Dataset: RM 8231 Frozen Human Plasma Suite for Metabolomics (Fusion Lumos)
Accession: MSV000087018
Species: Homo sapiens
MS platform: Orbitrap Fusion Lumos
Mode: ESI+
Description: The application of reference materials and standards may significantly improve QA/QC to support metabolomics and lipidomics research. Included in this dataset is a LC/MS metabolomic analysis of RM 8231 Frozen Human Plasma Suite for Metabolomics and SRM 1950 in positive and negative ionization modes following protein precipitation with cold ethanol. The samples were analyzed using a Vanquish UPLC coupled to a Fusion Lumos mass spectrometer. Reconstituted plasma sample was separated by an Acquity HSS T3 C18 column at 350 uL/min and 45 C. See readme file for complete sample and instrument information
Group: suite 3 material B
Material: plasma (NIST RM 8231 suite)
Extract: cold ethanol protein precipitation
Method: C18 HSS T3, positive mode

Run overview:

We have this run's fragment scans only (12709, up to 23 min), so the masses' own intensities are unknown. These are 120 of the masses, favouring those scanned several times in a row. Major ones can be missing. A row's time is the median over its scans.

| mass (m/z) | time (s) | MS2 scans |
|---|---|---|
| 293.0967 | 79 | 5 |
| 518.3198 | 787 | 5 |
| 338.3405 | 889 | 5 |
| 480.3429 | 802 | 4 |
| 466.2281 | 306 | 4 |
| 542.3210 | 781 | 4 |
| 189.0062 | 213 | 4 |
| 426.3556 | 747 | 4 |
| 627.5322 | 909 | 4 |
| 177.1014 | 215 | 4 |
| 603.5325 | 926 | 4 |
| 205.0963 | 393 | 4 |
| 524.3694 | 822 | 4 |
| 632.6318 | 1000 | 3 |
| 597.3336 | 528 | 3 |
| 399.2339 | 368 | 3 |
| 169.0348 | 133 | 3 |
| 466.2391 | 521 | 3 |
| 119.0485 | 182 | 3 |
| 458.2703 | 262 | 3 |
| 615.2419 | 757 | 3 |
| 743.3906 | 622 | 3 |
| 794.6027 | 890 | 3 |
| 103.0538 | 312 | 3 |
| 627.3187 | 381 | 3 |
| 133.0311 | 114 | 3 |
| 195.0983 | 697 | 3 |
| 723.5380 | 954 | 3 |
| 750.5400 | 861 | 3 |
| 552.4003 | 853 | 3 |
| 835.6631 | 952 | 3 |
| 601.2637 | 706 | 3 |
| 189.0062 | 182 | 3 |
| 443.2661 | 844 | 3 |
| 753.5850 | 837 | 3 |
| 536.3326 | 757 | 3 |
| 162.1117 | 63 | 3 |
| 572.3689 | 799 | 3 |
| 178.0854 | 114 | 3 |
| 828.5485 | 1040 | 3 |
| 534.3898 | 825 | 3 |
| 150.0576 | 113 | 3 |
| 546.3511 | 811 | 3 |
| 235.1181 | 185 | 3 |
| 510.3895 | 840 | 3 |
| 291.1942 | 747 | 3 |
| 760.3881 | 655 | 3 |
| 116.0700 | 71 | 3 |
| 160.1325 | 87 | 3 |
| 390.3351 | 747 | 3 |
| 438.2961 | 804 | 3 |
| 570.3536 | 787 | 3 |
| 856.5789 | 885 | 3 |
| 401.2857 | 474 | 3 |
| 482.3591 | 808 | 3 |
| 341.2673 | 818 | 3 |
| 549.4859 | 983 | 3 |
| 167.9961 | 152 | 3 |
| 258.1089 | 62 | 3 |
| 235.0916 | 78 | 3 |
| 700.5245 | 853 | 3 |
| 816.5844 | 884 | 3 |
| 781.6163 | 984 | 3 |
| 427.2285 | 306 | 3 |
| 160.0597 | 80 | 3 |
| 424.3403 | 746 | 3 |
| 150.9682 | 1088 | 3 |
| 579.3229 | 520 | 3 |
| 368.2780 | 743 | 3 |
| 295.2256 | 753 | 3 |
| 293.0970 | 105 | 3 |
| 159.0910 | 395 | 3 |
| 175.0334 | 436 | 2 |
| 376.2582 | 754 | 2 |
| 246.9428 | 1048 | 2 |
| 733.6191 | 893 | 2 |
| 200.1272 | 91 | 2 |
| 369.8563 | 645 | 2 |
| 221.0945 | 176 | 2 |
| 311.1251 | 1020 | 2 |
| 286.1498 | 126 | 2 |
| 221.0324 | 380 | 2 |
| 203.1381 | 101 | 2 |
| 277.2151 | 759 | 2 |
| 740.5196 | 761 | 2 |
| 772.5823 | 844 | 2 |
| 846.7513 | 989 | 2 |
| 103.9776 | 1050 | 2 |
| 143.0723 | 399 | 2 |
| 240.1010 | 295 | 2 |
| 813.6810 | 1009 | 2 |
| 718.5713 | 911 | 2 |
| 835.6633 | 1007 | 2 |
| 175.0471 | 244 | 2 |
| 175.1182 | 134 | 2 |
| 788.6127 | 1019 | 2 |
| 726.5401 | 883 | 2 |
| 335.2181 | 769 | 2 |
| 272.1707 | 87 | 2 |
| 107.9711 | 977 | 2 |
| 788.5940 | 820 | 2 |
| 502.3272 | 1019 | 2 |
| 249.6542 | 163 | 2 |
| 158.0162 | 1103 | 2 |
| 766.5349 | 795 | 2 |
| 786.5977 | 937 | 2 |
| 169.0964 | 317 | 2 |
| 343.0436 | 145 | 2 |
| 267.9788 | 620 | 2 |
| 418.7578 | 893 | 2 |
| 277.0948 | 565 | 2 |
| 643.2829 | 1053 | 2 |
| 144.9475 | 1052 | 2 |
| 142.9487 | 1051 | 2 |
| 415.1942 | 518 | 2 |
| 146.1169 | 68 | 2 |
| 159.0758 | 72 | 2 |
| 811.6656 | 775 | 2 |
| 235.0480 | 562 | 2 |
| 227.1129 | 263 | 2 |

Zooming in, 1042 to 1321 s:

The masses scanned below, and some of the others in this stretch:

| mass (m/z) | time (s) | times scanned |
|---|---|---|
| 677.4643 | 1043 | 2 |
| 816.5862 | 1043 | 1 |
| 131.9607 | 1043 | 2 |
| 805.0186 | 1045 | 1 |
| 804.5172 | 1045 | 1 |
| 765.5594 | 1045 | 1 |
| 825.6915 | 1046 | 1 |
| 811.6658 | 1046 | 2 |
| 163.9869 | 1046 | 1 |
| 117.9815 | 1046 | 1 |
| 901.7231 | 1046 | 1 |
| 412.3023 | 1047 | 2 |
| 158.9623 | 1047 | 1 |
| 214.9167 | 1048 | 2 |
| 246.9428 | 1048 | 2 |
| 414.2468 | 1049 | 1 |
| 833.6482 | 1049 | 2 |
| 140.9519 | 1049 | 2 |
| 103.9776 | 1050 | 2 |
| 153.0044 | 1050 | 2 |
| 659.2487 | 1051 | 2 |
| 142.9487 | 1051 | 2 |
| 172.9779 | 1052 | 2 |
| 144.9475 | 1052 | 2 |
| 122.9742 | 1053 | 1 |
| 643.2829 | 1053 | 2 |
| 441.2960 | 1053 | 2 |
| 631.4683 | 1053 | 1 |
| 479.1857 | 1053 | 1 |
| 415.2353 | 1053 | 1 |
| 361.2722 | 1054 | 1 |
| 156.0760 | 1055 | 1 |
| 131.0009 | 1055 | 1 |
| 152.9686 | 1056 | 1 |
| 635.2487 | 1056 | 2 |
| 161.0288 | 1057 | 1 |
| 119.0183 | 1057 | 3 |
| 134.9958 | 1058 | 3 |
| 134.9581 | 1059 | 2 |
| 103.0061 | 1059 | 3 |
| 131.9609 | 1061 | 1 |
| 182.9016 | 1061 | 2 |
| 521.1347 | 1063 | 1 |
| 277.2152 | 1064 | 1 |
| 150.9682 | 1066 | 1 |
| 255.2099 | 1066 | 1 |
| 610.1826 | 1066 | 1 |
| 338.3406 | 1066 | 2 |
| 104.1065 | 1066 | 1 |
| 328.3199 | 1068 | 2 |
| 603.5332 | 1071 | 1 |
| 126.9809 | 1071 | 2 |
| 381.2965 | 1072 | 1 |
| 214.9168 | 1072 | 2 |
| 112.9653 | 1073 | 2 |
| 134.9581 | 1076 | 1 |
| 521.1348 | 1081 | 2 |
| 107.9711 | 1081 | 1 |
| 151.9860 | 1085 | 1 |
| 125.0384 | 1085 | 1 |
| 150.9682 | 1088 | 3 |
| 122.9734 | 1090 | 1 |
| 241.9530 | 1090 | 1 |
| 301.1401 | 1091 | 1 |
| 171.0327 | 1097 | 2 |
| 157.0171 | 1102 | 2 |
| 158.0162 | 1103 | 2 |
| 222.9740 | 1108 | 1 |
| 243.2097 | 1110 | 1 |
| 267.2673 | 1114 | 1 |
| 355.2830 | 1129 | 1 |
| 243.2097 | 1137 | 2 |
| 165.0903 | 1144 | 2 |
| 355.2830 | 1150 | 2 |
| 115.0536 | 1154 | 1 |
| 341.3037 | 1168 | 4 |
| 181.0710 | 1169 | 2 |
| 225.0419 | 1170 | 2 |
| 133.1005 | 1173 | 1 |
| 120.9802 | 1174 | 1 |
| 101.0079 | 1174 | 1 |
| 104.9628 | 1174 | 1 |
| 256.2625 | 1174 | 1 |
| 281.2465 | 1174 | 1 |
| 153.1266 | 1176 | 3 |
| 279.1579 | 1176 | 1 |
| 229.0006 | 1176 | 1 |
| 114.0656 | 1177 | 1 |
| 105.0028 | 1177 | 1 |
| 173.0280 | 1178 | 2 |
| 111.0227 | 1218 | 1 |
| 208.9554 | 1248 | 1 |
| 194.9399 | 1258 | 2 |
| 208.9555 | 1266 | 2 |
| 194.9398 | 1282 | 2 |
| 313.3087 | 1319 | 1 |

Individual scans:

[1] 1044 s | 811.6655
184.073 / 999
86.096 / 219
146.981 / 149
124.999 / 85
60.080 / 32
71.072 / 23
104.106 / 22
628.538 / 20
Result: Probably SM 42:3;O2, C47H91N2O6P, as [M+H]+. Confidence 0.77.
Annotated peaks:
- 184.073: C5H15NO4P+
- 124.999: C2H6O4P+
- 86.096: C5H12N+

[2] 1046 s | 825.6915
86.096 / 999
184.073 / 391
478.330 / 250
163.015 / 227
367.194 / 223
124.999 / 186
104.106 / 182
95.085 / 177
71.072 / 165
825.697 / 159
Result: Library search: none. No confident formula. Low-mass fragments fit 104.106 C5H14NO+, 95.085 C7H11+, 86.096 C5H12N+.

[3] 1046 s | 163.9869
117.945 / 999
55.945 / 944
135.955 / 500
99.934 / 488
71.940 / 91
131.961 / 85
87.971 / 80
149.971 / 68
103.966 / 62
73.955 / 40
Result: Reads as inorganic or metal-containing ion. Confidence 0.80.

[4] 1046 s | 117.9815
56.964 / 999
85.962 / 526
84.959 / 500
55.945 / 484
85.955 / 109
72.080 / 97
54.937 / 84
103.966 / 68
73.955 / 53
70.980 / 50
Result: Reads as inorganic or metal-containing ion. Confidence 0.80.

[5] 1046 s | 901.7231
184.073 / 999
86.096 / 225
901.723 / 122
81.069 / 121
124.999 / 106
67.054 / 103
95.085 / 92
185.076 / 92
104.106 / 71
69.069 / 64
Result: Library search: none. No confident formula. Low-mass fragments fit 104.106 C5H14NO+, 95.085 C7H11+, 86.096 C5H12N+, 81.069 C6H9+, 69.069 C5H9+, 67.054 C5H7+.

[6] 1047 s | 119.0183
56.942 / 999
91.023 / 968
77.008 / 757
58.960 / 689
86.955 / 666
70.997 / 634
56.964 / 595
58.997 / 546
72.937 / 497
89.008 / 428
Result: Reads as magnesium adduct ion (MgC2H7O4+). Confidence 0.69.

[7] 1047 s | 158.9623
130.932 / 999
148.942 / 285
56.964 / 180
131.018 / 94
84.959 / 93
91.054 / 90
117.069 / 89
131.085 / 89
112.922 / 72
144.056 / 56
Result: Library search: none. No confident formula.

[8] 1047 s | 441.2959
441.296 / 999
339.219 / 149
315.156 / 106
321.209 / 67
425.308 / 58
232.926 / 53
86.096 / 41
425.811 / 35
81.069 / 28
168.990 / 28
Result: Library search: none. No confident formula. Low-mass fragments fit 86.096 C5H12N+, 81.069 C6H9+.

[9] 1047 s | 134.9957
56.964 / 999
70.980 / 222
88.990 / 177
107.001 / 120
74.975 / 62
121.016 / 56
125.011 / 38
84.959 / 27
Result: Reads as calcium adduct ion (CaC2H7O4+). Confidence 0.93.

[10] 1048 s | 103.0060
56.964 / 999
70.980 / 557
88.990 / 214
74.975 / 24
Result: Reads as calcium adduct ion (CaC2H7O2+). Confidence 0.87.

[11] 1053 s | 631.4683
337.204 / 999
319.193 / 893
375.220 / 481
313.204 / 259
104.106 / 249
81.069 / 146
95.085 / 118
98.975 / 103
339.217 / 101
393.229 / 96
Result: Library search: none. No confident formula. Low-mass fragments fit 104.106 C5H14NO+, 95.085 C7H11+, 81.069 C6H9+.

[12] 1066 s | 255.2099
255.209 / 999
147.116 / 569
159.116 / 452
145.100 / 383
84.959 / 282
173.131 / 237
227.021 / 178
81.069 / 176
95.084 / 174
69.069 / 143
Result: Ion formula C19H27+; adduct and structure open. Confidence 1.00. Likely class: Steroids and steroid derivatives.
Chance of each structure for C19H30O2 [M+H-2H2O]+:
- CC12C=CCC1C1C(O)CC3CC(O)CCC3(C)C1CC2: 0.10
- other: 0.90
Annotated peaks:
- 255.209: C19H27+ precursor
- 173.131: C13H17+ (loss of C6H10)
- 159.116: C12H15+ (loss of C7H12)
- 147.116: C11H15+
- 145.100: C11H13+
- 95.084: C7H11+
- 81.069: C6H9+
- 69.069: C5H9+

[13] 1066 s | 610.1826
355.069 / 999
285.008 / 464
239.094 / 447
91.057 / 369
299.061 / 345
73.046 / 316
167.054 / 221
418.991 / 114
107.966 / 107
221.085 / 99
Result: Reads as siloxane background ion. Confidence 0.95.

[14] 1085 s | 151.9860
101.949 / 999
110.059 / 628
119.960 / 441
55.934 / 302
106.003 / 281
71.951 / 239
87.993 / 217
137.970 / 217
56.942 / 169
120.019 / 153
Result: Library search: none. No confident formula. Neutral losses: CH4O to 119.960.

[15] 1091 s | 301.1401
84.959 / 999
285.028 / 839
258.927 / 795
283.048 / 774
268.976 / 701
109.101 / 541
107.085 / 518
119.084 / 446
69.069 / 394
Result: Best ion formula, uncertain: C16H22NaO4+. This scan alone may not settle the call.

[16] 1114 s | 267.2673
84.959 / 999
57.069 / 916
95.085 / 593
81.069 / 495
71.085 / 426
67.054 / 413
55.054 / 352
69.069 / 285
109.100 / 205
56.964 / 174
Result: Ion formula C18H35O+; adduct and structure open. Confidence 1.00. Likely class: Fatty Acyls.
Annotated peaks:
- 109.100: C8H13+
- 95.085: C7H11+
- 81.069: C6H9+
- 71.085: C5H11+
- 69.069: C5H9+
- 67.054: C5H7+
- 57.069: C4H9+
- 55.054: C4H7+

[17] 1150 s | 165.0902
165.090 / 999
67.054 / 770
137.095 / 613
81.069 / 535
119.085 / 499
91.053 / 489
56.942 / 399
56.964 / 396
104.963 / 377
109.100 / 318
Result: Ion formula C10H13O2+; adduct and structure open. Confidence 1.00.
Chance of each structure for C10H12O2 [M+H]+:
- CC1=C2CCC(C)C=C2OC1=O: 0.07
- 3-oxatricyclo[6.2.1.02,7]undec-9-en-4-one, O=C1CCC2C3C=CC(C3)C2O1: 0.04
- other: 0.89
Annotated peaks:
- 165.090: C10H13O2+ precursor
- 137.095: C9H13O+ (loss of CO)
- 119.085: C9H11+ (loss of CH2O2)
- 109.100: C8H13+ (loss of C2O2)
- 91.053: C7H7+ (loss of C3H6O2)
- 81.069: C6H9+ (loss of C4H4O2)
- 67.054: C5H7+ (loss of C5H6O2)

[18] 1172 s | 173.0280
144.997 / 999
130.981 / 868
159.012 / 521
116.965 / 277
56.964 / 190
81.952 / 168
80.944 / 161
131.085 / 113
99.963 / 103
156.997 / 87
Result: Reads as inorganic or metal-containing ion. Confidence 0.80.

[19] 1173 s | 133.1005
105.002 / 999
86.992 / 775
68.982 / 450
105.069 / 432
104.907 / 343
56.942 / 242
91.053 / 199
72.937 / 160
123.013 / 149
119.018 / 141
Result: Ion formula C10H13+; adduct and structure open. Another ion of the same compound would help confirm this. Much of the strong signal is not assigned to this ion.

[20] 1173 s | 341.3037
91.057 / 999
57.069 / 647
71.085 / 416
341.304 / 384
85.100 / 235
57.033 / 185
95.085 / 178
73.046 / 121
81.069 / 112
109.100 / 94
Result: Ion formula C21H41O3+; adduct and structure open. Confidence 1.00.
Annotated peaks:
- 341.304: C21H41O3+ precursor
- 109.100: C8H13+
- 95.085: C7H11+
- 85.100: C6H13+
- 81.069: C6H9+
- 71.085: C5H11+
- 57.069: C4H9+
- 57.033: C3H5O+

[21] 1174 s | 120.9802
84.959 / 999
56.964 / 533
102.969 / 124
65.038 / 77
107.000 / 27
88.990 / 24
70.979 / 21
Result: Reads as calcium adduct ion (CaCH5O4+). Confidence 0.56.

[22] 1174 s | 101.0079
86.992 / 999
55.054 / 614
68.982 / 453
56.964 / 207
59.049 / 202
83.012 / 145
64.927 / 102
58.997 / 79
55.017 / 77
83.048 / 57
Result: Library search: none. No confident formula. Neutral losses: CH4O to 68.982.

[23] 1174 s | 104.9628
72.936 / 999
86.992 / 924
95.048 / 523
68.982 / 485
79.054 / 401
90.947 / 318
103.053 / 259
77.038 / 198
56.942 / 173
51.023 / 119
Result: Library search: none. No confident formula. Neutral losses: CH4O to 72.936.

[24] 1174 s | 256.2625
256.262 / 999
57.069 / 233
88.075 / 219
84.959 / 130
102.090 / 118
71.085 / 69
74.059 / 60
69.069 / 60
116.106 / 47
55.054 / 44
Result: [M+H]+ of C16H33NO; probably Palmitamide, CCCCCCCCCCCCCCCC(N)=O or a near isomer. Confidence 0.77. Likely class: Fatty Acyls.
Chance of each structure for C16H33NO [M+H]+:
- Palmitamide, CCCCCCCCCCCCCCCC(N)=O: 0.33
- other: 0.67
Annotated peaks:
- 256.262: C16H34NO+ precursor
- 116.106: C6H14NO+
- 102.090: C5H12NO+
- 88.075: C4H10NO+
- 74.059: C3H8NO+
- 71.085: C5H11+
- 69.069: C5H9+
- 57.069: C4H9+
- 55.054: C4H7+

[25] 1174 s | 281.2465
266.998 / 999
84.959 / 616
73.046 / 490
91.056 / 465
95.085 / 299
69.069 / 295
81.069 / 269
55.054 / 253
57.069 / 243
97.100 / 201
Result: Ion formula C18H33O2+; adduct and structure open.

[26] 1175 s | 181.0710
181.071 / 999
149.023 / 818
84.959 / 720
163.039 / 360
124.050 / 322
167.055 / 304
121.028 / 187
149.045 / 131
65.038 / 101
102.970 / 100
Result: Likely formula C7H8N4O2 ([M+H]+, ion C7H9N4O2+).

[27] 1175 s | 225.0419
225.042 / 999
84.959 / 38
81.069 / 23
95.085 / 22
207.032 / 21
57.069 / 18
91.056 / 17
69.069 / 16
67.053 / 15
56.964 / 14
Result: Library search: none. No confident formula. Neutral losses: H2O to 207.032. Low-mass fragments fit 81.069 C6H9+, 69.069 C5H9+, 67.053 C5H7+, 57.069 C4H9+.

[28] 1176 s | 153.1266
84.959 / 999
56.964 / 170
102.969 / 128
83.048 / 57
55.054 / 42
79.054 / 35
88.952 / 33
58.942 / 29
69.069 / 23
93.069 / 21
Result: Likely formula C10H16O ([M+H]+, ion C10H17O+). Much of the strong signal is not assigned to this ion.

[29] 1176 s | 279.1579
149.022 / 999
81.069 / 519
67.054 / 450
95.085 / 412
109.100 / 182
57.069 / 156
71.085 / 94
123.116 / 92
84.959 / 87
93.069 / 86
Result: Likely formula C16H22O4 ([M+H]+, ion C16H23O4+). Confidence 0.98. Likely class: Benzene and substituted derivatives.
Annotated peaks:
- 149.022: C8H5O3+
- 123.116: C9H15+
- 109.100: C8H13+
- 95.085: C7H11+
- 93.069: C7H9+
- 81.069: C6H9+
- 71.085: C5H11+
- 67.054: C5H7+
- 57.069: C4H9+

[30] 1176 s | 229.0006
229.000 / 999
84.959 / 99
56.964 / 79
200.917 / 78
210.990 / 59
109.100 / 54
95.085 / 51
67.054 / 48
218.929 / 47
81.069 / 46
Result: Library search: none. No confident formula. Neutral losses: H2O to 210.990.

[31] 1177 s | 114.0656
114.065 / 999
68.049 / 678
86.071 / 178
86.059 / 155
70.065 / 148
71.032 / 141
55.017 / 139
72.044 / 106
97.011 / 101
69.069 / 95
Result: Likely formula C4H7N3O ([M+H]+, ion C4H8N3O+).

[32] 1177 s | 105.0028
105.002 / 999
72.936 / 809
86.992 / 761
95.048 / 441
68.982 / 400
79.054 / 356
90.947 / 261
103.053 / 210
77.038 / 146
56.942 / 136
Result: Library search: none. No confident formula. Neutral losses: H2O to 86.992, 2 H2O to 68.982.

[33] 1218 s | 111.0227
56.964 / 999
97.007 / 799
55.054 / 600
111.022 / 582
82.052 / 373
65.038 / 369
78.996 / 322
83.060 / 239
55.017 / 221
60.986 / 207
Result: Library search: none. No confident formula. Neutral losses: CH4O to 78.996.

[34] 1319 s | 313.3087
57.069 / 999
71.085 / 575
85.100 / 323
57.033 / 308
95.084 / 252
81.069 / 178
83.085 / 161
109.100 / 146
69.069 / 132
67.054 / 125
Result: Likely formula C20H40O2 ([M+H]+, ion C20H41O2+). Confidence 0.96. Likely class: Fatty Acyls.
Annotated peaks:
- 109.100: C8H13+
- 95.084: C7H11+
- 85.100: C6H13+
- 83.085: C6H11+
- 81.069: C6H9+
- 71.085: C5H11+
- 69.069: C5H9+
- 67.054: C5H7+
- 57.069: C4H9+
- 57.033: C3H5O+

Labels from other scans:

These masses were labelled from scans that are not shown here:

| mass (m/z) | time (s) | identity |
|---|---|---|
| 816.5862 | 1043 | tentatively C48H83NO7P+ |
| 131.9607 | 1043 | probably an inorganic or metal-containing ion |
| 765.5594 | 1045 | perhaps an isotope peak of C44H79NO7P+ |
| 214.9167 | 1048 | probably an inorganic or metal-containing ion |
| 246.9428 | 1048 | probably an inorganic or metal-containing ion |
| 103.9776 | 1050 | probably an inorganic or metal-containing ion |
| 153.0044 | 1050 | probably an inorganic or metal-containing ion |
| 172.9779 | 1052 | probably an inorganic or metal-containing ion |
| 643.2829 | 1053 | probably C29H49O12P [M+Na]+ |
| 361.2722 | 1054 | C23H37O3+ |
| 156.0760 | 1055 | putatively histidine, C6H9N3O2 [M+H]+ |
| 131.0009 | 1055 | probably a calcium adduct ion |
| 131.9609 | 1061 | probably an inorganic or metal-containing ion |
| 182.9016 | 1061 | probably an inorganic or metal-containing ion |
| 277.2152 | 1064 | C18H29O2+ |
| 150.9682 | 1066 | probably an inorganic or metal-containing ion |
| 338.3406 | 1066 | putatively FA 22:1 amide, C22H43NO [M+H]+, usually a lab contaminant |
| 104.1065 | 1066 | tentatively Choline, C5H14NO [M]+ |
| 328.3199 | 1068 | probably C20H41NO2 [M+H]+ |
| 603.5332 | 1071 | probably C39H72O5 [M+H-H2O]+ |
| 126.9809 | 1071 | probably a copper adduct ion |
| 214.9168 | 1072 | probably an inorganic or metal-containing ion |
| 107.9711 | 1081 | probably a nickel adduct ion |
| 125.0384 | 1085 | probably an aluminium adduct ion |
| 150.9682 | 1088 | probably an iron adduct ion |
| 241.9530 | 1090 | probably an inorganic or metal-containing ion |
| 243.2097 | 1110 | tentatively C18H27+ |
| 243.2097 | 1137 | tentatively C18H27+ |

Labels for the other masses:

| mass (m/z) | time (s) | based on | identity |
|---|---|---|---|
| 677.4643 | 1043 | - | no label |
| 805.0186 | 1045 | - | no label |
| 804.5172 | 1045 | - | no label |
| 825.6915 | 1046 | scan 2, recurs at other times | no label (perhaps background, or a peak's tail) |
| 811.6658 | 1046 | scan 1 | likely SM 42:3;O2, C47H91N2O6P [M+H]+ |
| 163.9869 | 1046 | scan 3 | probably an inorganic or metal-containing ion |
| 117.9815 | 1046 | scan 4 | probably an inorganic or metal-containing ion |
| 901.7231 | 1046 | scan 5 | no label |
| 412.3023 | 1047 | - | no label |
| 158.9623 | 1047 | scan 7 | no label |
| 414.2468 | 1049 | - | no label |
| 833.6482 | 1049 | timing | probably [M+Na]+ of the molecule that gives 811.6658 (likely SM 42:3;O2) |
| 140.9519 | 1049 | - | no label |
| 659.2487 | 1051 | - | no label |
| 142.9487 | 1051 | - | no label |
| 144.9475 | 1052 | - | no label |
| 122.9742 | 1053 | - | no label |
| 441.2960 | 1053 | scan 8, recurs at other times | no label (perhaps background, or a peak's tail) |
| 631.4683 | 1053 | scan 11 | no label |
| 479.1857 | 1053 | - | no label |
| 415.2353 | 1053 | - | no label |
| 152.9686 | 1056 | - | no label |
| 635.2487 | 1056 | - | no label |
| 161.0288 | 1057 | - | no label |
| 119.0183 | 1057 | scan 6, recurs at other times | probably a magnesium adduct ion (perhaps background, or a peak's tail) |
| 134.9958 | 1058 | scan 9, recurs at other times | probably a calcium adduct ion (perhaps background, or a peak's tail) |
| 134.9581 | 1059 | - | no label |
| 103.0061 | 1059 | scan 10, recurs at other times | probably a calcium adduct ion (perhaps background, or a peak's tail) |
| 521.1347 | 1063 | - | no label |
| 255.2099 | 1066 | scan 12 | C19H27+ |
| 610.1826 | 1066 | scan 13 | probably a siloxane background ion |
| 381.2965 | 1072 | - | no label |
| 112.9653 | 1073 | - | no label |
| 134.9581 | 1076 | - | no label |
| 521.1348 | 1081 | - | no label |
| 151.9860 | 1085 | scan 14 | no label |
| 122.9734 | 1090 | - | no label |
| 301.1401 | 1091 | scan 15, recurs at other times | tentatively C16H22NaO4+ (perhaps background, or a peak's tail) |
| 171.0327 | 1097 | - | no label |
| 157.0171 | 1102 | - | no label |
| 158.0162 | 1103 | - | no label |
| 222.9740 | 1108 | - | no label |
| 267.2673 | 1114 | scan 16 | C18H35O+ |
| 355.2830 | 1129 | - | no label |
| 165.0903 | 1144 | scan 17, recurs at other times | C10H13O2+ (perhaps background, or a peak's tail) |
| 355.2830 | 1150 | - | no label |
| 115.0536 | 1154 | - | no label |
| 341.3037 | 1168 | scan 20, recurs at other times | C21H41O3+ (perhaps background, or a peak's tail) |
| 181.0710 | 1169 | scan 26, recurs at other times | probably C7H8N4O2 [M+H]+ (perhaps background, or a peak's tail) |
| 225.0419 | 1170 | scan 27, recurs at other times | no label (perhaps background, or a peak's tail) |
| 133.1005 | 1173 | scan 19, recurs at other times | probably C10H13+ (the spectrum may be mixed) (perhaps background, or a peak's tail) |
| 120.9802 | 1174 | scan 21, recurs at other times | probably a calcium adduct ion (perhaps background, or a peak's tail) |
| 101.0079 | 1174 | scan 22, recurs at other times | no label (perhaps background, or a peak's tail) |
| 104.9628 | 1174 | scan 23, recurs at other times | no label (perhaps background, or a peak's tail) |
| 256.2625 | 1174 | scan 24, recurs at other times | likely Palmitamide or an isomer, C16H33NO [M+H]+, usually a lab contaminant (perhaps background, or a peak's tail) |
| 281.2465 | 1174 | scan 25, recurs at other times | probably C18H33O2+ (perhaps background, or a peak's tail) |
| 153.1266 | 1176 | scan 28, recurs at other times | probably C10H16O [M+H]+ (the spectrum may be mixed) (perhaps background, or a peak's tail) |
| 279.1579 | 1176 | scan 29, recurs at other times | probably C16H22O4 [M+H]+ (perhaps background, or a peak's tail) |
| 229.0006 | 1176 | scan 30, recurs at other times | no label (perhaps background, or a peak's tail) |
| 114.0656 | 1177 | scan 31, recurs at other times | probably C4H7N3O [M+H]+ (perhaps background, or a peak's tail) |
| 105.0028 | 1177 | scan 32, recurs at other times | no label (perhaps background, or a peak's tail) |
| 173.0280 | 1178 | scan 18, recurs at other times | probably an inorganic or metal-containing ion (perhaps background, or a peak's tail) |
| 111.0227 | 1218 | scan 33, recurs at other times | no label (perhaps background, or a peak's tail) |
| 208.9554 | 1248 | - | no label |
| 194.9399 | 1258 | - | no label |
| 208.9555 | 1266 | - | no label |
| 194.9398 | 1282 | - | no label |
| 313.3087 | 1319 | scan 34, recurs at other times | probably C20H40O2 [M+H]+ (perhaps background, or a peak's tail) |

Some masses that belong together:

- At 1046 s, 2 masses probably come from one molecule, likely SM 42:3;O2 (C47H91N2O6P): 811.6658 [M+H]+ and 833.6482 [M+Na]+.